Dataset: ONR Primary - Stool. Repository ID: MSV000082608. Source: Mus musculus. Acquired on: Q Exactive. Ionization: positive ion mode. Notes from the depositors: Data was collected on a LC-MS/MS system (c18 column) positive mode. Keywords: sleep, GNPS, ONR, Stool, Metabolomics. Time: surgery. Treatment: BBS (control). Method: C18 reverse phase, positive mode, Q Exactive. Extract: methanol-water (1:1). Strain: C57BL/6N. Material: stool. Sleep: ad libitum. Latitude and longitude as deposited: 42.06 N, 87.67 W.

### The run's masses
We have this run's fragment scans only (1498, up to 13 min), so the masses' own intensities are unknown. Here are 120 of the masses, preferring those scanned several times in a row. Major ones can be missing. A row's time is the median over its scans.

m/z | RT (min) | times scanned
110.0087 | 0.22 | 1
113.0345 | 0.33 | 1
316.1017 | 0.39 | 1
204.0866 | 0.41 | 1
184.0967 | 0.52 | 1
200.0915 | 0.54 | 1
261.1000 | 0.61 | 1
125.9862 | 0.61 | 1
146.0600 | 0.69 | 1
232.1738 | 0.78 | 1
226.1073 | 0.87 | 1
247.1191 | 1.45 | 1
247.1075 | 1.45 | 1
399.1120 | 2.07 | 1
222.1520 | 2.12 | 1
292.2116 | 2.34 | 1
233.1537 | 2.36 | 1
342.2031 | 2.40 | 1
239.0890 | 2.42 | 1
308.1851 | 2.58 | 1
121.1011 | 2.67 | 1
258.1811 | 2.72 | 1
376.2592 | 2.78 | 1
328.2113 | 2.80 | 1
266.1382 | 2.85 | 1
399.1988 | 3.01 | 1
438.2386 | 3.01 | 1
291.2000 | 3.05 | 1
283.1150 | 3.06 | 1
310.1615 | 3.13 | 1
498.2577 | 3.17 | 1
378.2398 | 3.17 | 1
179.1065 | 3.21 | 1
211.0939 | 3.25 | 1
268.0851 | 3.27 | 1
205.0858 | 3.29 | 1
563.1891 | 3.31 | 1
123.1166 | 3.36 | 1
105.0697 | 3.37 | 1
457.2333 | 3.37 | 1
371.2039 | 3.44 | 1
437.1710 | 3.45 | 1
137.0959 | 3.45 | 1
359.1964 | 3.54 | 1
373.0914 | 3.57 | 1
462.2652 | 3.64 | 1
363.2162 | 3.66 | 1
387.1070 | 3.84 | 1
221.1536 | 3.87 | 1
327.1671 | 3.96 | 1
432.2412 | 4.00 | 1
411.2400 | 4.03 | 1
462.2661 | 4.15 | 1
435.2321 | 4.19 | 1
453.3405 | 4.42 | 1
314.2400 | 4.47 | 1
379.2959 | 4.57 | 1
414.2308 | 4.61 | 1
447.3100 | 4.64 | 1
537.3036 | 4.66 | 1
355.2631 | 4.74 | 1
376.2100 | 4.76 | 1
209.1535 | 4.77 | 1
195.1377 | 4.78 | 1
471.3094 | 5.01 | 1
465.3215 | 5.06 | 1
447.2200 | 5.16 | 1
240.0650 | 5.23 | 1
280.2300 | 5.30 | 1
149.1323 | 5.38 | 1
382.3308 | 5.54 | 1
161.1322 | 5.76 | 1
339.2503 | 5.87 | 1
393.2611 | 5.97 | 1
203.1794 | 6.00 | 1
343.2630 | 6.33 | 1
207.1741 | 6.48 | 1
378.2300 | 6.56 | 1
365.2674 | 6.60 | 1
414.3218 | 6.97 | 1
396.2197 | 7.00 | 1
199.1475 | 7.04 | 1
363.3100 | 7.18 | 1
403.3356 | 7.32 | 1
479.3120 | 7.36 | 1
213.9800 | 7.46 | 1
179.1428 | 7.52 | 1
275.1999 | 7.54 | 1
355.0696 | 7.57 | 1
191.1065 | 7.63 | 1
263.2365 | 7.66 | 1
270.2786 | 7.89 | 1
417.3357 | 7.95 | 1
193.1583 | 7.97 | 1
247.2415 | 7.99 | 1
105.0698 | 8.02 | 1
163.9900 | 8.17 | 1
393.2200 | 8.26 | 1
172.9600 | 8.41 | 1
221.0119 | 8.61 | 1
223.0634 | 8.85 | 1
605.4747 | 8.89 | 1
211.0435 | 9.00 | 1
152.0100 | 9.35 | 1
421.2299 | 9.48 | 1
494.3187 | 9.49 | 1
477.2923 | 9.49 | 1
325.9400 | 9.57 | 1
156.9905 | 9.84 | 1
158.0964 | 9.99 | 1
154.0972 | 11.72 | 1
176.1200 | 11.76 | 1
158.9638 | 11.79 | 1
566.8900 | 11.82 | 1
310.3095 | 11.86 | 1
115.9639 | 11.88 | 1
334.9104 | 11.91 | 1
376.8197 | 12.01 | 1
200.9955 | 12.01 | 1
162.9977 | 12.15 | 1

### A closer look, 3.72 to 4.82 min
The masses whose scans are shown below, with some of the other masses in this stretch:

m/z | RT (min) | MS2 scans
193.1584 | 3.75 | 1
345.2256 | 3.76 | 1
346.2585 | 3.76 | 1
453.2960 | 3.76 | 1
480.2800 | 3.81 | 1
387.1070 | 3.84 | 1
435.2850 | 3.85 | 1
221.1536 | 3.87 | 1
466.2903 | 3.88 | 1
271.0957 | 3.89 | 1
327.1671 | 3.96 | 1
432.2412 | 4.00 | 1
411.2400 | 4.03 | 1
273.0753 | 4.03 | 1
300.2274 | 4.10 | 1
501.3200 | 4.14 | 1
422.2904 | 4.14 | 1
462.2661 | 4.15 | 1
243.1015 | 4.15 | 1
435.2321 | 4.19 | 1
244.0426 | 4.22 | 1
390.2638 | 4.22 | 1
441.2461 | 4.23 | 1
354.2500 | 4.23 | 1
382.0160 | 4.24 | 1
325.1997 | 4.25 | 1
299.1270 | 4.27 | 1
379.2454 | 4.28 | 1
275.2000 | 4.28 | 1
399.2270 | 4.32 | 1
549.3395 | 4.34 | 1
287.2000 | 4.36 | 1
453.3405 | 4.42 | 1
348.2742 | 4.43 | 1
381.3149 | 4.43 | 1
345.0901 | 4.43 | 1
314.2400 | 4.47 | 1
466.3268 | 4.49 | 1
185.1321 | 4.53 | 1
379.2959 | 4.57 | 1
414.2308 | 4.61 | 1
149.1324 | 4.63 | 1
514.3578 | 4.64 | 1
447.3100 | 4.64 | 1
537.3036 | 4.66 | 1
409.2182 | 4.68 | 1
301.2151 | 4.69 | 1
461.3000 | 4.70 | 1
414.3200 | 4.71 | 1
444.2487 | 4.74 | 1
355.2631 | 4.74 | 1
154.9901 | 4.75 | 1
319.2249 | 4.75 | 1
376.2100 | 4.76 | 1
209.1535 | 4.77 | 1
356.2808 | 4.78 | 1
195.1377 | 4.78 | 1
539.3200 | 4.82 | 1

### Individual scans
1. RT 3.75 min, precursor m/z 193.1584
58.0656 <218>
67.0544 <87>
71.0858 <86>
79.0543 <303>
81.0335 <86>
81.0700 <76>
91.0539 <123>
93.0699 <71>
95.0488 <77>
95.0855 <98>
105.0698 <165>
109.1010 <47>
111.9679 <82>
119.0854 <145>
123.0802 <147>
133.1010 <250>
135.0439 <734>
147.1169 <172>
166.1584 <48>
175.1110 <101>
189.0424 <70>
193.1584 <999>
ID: Ion formula C13H21O+; adduct and structure open. Confidence 0.99.
Assigned peaks:
- m/z 193.1584 C13H21O+ precursor
- m/z 147.1169 C11H15+ loss of C2H6O
- m/z 133.1010 C10H13+ loss of C3H8O
- m/z 123.0802 C8H11O+ loss of C5H10
- m/z 119.0854 C9H11+ loss of C4H10O
- m/z 109.1010 C8H13+ loss of C5H8O
- m/z 105.0698 C8H9+ loss of C5H12O
- m/z 95.0855 C7H11+ loss of C6H10O
- m/z 95.0488 C6H7O+ loss of C7H14
- m/z 93.0699 C7H9+ loss of C6H12O
- m/z 91.0539 C7H7+ loss of C6H14O
- m/z 81.0700 C6H9+ loss of C7H12O
- m/z 81.0335 C5H5O+ loss of C8H16
- m/z 79.0543 C6H7+ loss of C7H14O
- m/z 71.0858 C5H11+ loss of C8H10O
- m/z 67.0544 C5H7+ loss of C8H14O

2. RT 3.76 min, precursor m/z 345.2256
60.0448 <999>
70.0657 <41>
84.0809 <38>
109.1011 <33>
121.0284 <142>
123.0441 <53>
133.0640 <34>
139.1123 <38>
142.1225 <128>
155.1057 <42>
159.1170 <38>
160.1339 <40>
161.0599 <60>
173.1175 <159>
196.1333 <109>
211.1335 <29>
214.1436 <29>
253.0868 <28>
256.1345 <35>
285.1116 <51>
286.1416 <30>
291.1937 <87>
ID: Best ion formula, uncertain: C18H33O6+. A better scan would help confirm this. Some main peaks are unassigned, so the spectrum may be mixed.

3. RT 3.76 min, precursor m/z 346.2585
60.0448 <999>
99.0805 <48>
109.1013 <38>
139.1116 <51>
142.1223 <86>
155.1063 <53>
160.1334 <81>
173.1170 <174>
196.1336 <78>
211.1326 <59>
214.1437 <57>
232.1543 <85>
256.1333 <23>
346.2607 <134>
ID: Best ion formula, uncertain: C18H36NO5+. A better scan would help confirm this. Confidence 0.74.
Assigned peaks:
- m/z 346.2607 C18H36NO5+ precursor
- m/z 232.1543 C11H22NO4+ loss of C7H14O
- m/z 214.1437 C11H20NO3+ loss of C7H16O2
- m/z 173.1170 C9H17O3+ loss of C9H19NO2
- m/z 160.1334 C8H18NO2+ loss of C10H18O3
- m/z 155.1063 C9H15O2+ loss of C9H21NO3
- m/z 142.1223 C8H16NO+
- m/z 139.1116 C9H15O+
- m/z 99.0805 C6H11O+
- m/z 60.0448 C2H6NO+

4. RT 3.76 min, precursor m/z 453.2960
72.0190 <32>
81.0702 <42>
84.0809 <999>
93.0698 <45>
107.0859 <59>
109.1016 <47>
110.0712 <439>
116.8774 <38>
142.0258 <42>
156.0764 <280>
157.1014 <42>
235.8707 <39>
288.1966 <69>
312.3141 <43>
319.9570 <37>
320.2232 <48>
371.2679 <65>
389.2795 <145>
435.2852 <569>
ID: Neutral losses: H2O to 435.2852, CH2O2 + H2O to 389.2795. Small ions: 156.0764 C6H10N3O2+, 110.0712 C5H8N3+, 107.0859 C8H11+, 84.0809 C5H10N+. Commonly read as 110.0712 (histidine immonium), 84.0809 (lysine or pipecolate immonium), though other structures fit. Tentative formulas, best first: C25H37N6O2+, score 0.15. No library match.

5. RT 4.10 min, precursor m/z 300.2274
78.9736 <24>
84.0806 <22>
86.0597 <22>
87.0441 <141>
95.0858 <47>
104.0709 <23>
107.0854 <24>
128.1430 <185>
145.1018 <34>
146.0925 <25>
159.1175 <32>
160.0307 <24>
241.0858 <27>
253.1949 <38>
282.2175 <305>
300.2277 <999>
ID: Best formula C15H29N3O3 as [M+H]+; not identified further.
Assigned peaks:
- m/z 300.2277 C15H30N3O3+ precursor
- m/z 282.2175 C15H28N3O2+ loss of H2O
- m/z 159.1175 C12H15+
- m/z 146.0925 C5H12N3O2+ loss of C10H18O
- m/z 145.1018 C11H13+
- m/z 128.1430 C8H18N+ loss of C7H12N2O3
- m/z 107.0854 C8H11+ loss of C7H19N3O3
- m/z 104.0709 C4H10NO2+ loss of C11H20N2O
- m/z 95.0858 C7H11+
- m/z 87.0441 C4H7O2+
- m/z 86.0597 C4H8NO+
- m/z 84.0806 C5H10N+

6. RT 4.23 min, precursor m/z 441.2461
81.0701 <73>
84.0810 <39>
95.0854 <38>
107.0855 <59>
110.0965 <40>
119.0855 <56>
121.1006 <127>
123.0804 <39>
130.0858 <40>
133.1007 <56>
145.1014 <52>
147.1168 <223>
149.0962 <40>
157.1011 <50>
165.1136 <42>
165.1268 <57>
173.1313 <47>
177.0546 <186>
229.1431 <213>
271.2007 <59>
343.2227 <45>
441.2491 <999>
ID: Small ions: 165.1136 C8H13N4+, 157.1011 C12H13+, 149.0962 C10H13O+, 147.1168 C11H15+, 145.1014 C11H13+, 133.1007 C10H13+, 123.0804 C8H11O+, 121.1006 C9H13+, 119.0855 C9H11+, 110.0965 C7H12N+, 107.0855 C8H11+, 95.0854 C7H11+, 84.0810 C5H10N+, 81.0701 C6H9+. Commonly read as 84.0810 (lysine or pipecolate immonium), though other structures fit. Formula: undetermined. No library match.

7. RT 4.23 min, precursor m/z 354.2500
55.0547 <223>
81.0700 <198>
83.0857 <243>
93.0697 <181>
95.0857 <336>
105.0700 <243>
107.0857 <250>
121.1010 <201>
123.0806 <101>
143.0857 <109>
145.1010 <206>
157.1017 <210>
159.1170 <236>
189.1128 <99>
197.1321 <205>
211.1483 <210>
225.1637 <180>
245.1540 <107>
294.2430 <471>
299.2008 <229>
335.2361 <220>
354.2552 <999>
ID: Best ion formula, uncertain: C24H33O2+. The selected precursor is its M+1 isotope peak. Confidence 0.83.

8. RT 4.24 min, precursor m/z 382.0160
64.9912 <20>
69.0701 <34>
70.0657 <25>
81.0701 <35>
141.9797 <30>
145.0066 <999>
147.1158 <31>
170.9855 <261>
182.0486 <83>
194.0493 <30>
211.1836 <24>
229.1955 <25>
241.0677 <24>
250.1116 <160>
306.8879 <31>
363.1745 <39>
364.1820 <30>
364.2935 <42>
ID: Likely 5'-Carboxy meloxicam, CN1C(C(=O)Nc2ncc(C(=O)O)s2)=C(O)c2ccccc2S1(=O)=O (C14H11N3O6S2, [M+H]+). Confidence 0.79.
Assigned peaks:
- m/z 170.9855 C5H3N2O3S+
- m/z 145.0066 C4H5N2O2S+
Ranked candidates for C14H11N3O6S2 [M+H]+:
- 0.79 5'-Carboxy meloxicam, CN1C(C(=O)Nc2ncc(C(=O)O)s2)=C(O)c2ccccc2S1(=O)=O
- 0.21 none of these

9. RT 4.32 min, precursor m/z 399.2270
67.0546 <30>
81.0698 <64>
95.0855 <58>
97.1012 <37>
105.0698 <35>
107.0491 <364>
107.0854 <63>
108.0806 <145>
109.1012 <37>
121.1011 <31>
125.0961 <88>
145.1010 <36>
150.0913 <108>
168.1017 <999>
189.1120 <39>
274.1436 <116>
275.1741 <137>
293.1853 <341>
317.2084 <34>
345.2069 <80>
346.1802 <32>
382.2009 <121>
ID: C23H31N2O4+; most likely C23H30N2O4 as [M+H]+. No structure assigned. Confidence 0.81.
Assigned peaks:
- m/z 382.2009 C23H28NO4+ loss of NH3
- m/z 345.2069 C21H29O4+ loss of C2H2N2
- m/z 293.1853 C16H25N2O3+ loss of C7H6O
- m/z 275.1741 C16H23N2O2+ loss of C7H8O2
- m/z 274.1436 C16H20NO3+ loss of C7H11NO
- m/z 168.1017 C9H14NO2+
- m/z 150.0913 C9H12NO+
- m/z 125.0961 C8H13O+
- m/z 108.0806 C7H10N+
- m/z 107.0854 C8H11+
- m/z 107.0491 C7H7O+
- m/z 95.0855 C7H11+
- m/z 81.0698 C6H9+

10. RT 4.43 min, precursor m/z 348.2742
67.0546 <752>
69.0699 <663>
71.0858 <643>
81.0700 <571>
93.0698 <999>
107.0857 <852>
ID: Ion formula C18H38NO5+; adduct and structure open. Confidence 0.95.
Assigned peaks:
- m/z 107.0857 C8H11+
- m/z 93.0698 C7H9+
- m/z 81.0700 C6H9+
- m/z 71.0858 C5H11+
- m/z 69.0699 C5H9+
- m/z 67.0546 C5H7+

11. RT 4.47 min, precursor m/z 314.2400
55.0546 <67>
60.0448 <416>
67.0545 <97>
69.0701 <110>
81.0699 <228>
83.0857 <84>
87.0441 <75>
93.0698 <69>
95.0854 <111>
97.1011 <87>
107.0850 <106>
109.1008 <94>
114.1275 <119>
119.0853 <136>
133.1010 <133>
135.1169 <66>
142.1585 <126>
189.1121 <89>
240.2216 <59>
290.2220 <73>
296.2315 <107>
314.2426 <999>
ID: Best ion formula, uncertain: C18H33O4+. The selected precursor is its M+1 isotope peak. Confidence 0.73.

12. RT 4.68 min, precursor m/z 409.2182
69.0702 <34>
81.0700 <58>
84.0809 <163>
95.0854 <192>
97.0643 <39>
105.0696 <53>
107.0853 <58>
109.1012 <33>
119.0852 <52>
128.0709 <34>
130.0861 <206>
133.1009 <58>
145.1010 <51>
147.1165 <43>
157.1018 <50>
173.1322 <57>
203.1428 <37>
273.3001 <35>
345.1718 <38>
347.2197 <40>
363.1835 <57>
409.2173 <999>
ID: Small ions: 173.1322 C13H17+, 157.1018 C12H13+, 147.1165 C11H15+, 145.1010 C11H13+, 133.1009 C10H13+, 130.0861 C6H12NO2+, 128.0709 C6H10NO2+, 119.0852 C9H11+, 109.1012 C8H13+, 107.0853 C8H11+, 105.0696 C8H9+, 95.0854 C7H11+, 84.0809 C5H10N+, 81.0700 C6H9+, 69.0702 C5H9+. Commonly read as 84.0809 (lysine or pipecolate immonium), though other structures fit. Tentative formulas, best first: C17H33N2O9+, score 0.14. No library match.

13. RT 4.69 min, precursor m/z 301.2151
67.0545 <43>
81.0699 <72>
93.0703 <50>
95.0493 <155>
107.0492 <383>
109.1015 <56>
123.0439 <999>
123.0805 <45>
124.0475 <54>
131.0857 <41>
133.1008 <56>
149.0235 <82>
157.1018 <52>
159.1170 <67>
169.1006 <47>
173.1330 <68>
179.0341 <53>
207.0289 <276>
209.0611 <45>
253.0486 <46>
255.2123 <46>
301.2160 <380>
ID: C20H29O2+; most likely C20H28O2 as [M+H]+. No structure assigned. Confidence 0.73.
Assigned peaks:
- m/z 301.2160 C20H29O2+ precursor
- m/z 173.1330 C13H17+ loss of C7H12O2
- m/z 169.1006 C13H13+ loss of C7H16O2
- m/z 159.1170 C12H15+ loss of C8H14O2
- m/z 157.1018 C12H13+ loss of C8H16O2
- m/z 133.1008 C10H13+ loss of C10H16O2
- m/z 131.0857 C10H11+ loss of C10H18O2
- m/z 123.0805 C8H11O+ loss of C12H18O
- m/z 123.0439 C7H7O2+ loss of C13H22
- m/z 109.1015 C8H13+ loss of C12H16O2
- m/z 107.0492 C7H7O+ loss of C13H22O
- m/z 95.0493 C6H7O+
- m/z 93.0703 C7H9+
- m/z 81.0699 C6H9+
- m/z 67.0545 C5H7+

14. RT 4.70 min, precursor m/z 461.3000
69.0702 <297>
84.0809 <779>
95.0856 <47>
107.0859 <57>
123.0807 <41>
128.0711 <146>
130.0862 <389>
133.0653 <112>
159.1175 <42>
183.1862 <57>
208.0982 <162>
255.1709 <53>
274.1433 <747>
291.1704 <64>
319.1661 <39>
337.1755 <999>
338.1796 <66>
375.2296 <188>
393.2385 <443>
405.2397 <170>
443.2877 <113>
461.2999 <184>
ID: C26H41N2O5+; most likely C26H40N2O5 as [M+H]+. No structure assigned. Confidence 0.89.
Assigned peaks:
- m/z 461.2999 C26H41N2O5+ precursor
- m/z 405.2397 C22H33N2O5+ loss of C4H8
- m/z 393.2385 C21H33N2O5+ loss of C5H8
- m/z 337.1755 C17H25N2O5+ loss of C9H16
- m/z 291.1704 C16H23N2O3+ loss of C10H18O2
- m/z 274.1433 C16H20NO3+ loss of C10H21NO2
- m/z 255.1709 C13H23N2O3+
- m/z 183.1862 C11H23N2+
- m/z 159.1175 C12H15+
- m/z 133.0653 C9H9O+
- m/z 130.0862 C6H12NO2+
- m/z 128.0711 C6H10NO2+
- m/z 123.0807 C8H11O+
- m/z 107.0859 C8H11+
- m/z 95.0856 C7H11+
- m/z 84.0809 C5H10N+
- m/z 69.0702 C5H9+

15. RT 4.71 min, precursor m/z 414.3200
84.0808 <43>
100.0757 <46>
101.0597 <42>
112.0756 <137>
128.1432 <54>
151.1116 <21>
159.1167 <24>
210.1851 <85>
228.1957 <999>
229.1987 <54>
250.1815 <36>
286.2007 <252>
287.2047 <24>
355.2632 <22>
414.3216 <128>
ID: Best ion formula, uncertain: C23H44NO5+. A better scan would help confirm this. Confidence 0.52.
Assigned peaks:
- m/z 414.3216 C23H44NO5+ precursor
- m/z 286.2007 C15H28NO4+ loss of C8H16O
- m/z 228.1957 C13H26NO2+ loss of C10H18O3
- m/z 210.1851 C13H24NO+
- m/z 128.1432 C8H18N+
- m/z 112.0756 C6H10NO+
- m/z 101.0597 C5H9O2+
- m/z 100.0757 C5H10NO+
- m/z 84.0808 C5H10N+

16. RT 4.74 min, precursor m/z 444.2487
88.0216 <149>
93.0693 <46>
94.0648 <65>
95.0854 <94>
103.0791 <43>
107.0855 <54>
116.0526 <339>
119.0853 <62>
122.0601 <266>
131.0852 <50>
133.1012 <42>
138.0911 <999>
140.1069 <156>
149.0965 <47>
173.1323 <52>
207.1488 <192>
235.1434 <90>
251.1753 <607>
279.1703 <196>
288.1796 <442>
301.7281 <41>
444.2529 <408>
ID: Small ions: 173.1323 C13H17+, 140.1069 C8H14NO+, 138.0911 C8H12NO+, 122.0601 C7H8NO+, 119.0853 C9H11+, 107.0855 C8H11+, 95.0854 C7H11+, 94.0648 C6H8N+. Tentative formulas, best first: C24H34N3O5+, score 0.37. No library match.

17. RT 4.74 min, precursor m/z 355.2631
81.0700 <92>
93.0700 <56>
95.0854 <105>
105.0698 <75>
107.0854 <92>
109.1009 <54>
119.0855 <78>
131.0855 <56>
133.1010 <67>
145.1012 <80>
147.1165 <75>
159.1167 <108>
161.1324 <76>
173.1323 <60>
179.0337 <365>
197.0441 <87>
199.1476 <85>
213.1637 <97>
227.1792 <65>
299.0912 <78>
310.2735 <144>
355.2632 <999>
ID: Ion formula C24H35O2+; adduct and structure open. May be an in-source fragment. Confidence 0.94.
Assigned peaks:
- m/z 355.2632 C24H35O2+ precursor
- m/z 227.1792 C17H23+ loss of C7H12O2
- m/z 213.1637 C16H21+ loss of C8H14O2
- m/z 199.1476 C15H19+ loss of C9H16O2
- m/z 173.1323 C13H17+ loss of C11H18O2
- m/z 161.1324 C12H17+ loss of C12H18O2
- m/z 159.1167 C12H15+ loss of C12H20O2
- m/z 147.1165 C11H15+
- m/z 145.1012 C11H13+
- m/z 133.1010 C10H13+
- m/z 131.0855 C10H11+
- m/z 119.0855 C9H11+
- m/z 109.1009 C8H13+
- m/z 107.0854 C8H11+
- m/z 105.0698 C8H9+
- m/z 95.0854 C7H11+
- m/z 93.0700 C7H9+
- m/z 81.0700 C6H9+

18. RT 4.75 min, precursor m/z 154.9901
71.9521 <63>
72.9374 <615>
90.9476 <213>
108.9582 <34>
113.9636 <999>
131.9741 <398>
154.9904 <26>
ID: Likely inorganic or metal-containing ion. Confidence 0.80.

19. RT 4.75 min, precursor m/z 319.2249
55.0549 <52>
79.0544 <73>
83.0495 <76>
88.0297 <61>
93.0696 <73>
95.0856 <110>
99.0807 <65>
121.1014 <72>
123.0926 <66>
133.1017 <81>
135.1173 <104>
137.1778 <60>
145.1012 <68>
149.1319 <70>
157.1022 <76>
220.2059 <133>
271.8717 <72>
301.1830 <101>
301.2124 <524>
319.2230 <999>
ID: C18H32NaO3+; most likely C18H32O3 as [M+Na]+. No structure assigned. A better scan would help confirm this. Confidence 0.75.
Assigned peaks:
- m/z 319.2230 C18H32NaO3+ precursor
- m/z 301.2124 C18H30NaO2+ loss of H2O
- m/z 149.1319 C11H17+ loss of C7H15NaO3
- m/z 145.1012 C11H13+
- m/z 135.1173 C10H15+ loss of C8H17NaO3
- m/z 133.1017 C10H13+
- m/z 121.1014 C9H13+ loss of C9H19NaO3
- m/z 99.0807 C6H11O+
- m/z 95.0856 C7H11+
- m/z 93.0696 C7H9+
- m/z 88.0297 C7H4+•
- m/z 83.0495 C5H7O+
- m/z 79.0544 C6H7+
- m/z 55.0549 C4H7+

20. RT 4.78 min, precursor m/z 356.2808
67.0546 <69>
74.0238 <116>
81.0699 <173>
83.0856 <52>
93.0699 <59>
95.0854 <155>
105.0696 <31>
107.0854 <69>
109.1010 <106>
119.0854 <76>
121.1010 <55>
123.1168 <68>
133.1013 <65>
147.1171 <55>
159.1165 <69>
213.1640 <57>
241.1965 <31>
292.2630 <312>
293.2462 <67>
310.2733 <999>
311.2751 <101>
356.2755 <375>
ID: C20H38NO4+; most likely C20H37NO4 as [M+H]+. No structure assigned. A better scan would help confirm this. Confidence 0.76.
Assigned peaks:
- m/z 356.2755 C20H38NO4+ precursor
- m/z 310.2733 C19H36NO2+ loss of CH2O2
- m/z 293.2462 C19H33O2+ loss of CH5NO2
- m/z 292.2630 C19H34NO+ loss of CH2O2 + H2O
- m/z 159.1165 C12H15+
- m/z 147.1171 C11H15+
- m/z 133.1013 C10H13+
- m/z 123.1168 C9H15+
- m/z 121.1010 C9H13+
- m/z 119.0854 C9H11+
- m/z 109.1010 C8H13+
- m/z 107.0854 C8H11+
- m/z 95.0854 C7H11+
- m/z 93.0699 C7H9+
- m/z 83.0856 C6H11+
- m/z 81.0699 C6H9+
- m/z 74.0238 C2H4NO2+
- m/z 67.0546 C5H7+
Ranked candidates for C20H37NO4 [M+H]+:
- 0.06 18-(carboxymethylamino)octadec-9-enoic acid, O=C(O)CCCCCCCC=CCCCCCCCCNCC(=O)O
- 0.05 NC(CCCCCCCCC=CCCCCCCCC(=O)O)C(=O)O (in silico)
- 0.89 none of these

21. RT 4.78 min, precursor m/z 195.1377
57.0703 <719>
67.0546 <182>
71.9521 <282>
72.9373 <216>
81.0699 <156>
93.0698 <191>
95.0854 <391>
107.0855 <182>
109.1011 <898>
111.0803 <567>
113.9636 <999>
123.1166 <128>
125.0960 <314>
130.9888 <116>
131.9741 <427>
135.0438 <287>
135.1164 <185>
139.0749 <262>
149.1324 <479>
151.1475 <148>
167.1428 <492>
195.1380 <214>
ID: C12H19O2+; most likely C12H18O2 as [M+H]+. No structure assigned. Confidence 0.73.
Assigned peaks:
- m/z 195.1380 C12H19O2+ precursor
- m/z 167.1428 C11H19O+ loss of CO
- m/z 151.1475 C11H19+ loss of CO2
- m/z 149.1324 C11H17+ loss of CH2O2
- m/z 139.0749 C8H11O2+ loss of C4H8
- m/z 135.1164 C10H15+ loss of C2H4O2
- m/z 125.0960 C8H13O+ loss of C4H6O
- m/z 123.1166 C9H15+ loss of C3H4O2
- m/z 111.0803 C7H11O+ loss of C5H8O
- m/z 109.1011 C8H13+ loss of C4H6O2
- m/z 107.0855 C8H11+ loss of C4H8O2
- m/z 95.0854 C7H11+ loss of C5H8O2
- m/z 93.0698 C7H9+ loss of C5H10O2
- m/z 81.0699 C6H9+ loss of C6H10O2
- m/z 67.0546 C5H7+ loss of C7H12O2
- m/z 57.0703 C4H9+ loss of C8H10O2

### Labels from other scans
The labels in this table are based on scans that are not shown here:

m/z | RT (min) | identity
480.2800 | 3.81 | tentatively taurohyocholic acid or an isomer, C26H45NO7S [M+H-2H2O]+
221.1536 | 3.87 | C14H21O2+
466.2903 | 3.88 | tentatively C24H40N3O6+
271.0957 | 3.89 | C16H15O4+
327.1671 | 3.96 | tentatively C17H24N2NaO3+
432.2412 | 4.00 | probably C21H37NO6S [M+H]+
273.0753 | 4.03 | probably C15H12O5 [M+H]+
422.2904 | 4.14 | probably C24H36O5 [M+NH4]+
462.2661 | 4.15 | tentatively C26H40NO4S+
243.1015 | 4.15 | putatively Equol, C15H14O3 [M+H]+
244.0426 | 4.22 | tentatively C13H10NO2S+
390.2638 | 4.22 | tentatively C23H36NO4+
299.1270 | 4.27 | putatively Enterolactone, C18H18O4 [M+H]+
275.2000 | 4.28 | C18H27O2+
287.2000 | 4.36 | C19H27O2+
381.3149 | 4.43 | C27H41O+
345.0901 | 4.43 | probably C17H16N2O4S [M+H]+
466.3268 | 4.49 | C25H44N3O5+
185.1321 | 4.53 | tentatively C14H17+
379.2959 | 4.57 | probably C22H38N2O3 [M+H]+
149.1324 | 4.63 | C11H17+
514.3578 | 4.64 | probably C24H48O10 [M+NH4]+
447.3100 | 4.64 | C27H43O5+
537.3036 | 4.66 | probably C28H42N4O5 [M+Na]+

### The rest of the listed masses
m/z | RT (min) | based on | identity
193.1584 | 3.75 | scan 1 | C13H21O+
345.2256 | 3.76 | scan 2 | tentatively C18H33O6+ (the spectrum may be mixed)
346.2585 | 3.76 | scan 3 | tentatively C18H36NO5+
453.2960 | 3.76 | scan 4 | not assigned
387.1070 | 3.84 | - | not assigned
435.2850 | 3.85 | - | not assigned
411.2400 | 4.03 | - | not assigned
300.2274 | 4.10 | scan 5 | probably C15H29N3O3 [M+H]+
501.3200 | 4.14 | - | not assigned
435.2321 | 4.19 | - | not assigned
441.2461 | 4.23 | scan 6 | not assigned
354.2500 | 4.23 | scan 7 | perhaps an isotope peak of C24H33O2+
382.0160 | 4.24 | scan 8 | likely 5'-Carboxy meloxicam, C14H11N3O6S2 [M+H]+
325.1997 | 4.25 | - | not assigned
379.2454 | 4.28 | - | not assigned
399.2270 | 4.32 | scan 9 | probably C23H30N2O4 [M+H]+
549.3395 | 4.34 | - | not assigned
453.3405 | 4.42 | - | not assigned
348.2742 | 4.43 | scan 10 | C18H38NO5+
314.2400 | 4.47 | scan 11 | perhaps an isotope peak of C18H33O4+
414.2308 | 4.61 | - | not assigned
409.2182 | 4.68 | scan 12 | not assigned
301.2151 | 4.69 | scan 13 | probably C20H28O2 [M+H]+
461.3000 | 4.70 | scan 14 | probably C26H40N2O5 [M+H]+
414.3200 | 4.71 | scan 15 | tentatively C23H44NO5+
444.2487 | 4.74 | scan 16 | not assigned
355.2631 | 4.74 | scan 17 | C24H35O2+
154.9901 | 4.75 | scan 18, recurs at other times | probably an inorganic or metal-containing ion (perhaps background, or a peak's tail)
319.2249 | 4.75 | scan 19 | probably C18H32O3 [M+Na]+
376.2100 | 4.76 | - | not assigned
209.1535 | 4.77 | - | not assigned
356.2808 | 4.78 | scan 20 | probably C20H37NO4 [M+H]+
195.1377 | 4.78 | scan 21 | probably C12H18O2 [M+H]+
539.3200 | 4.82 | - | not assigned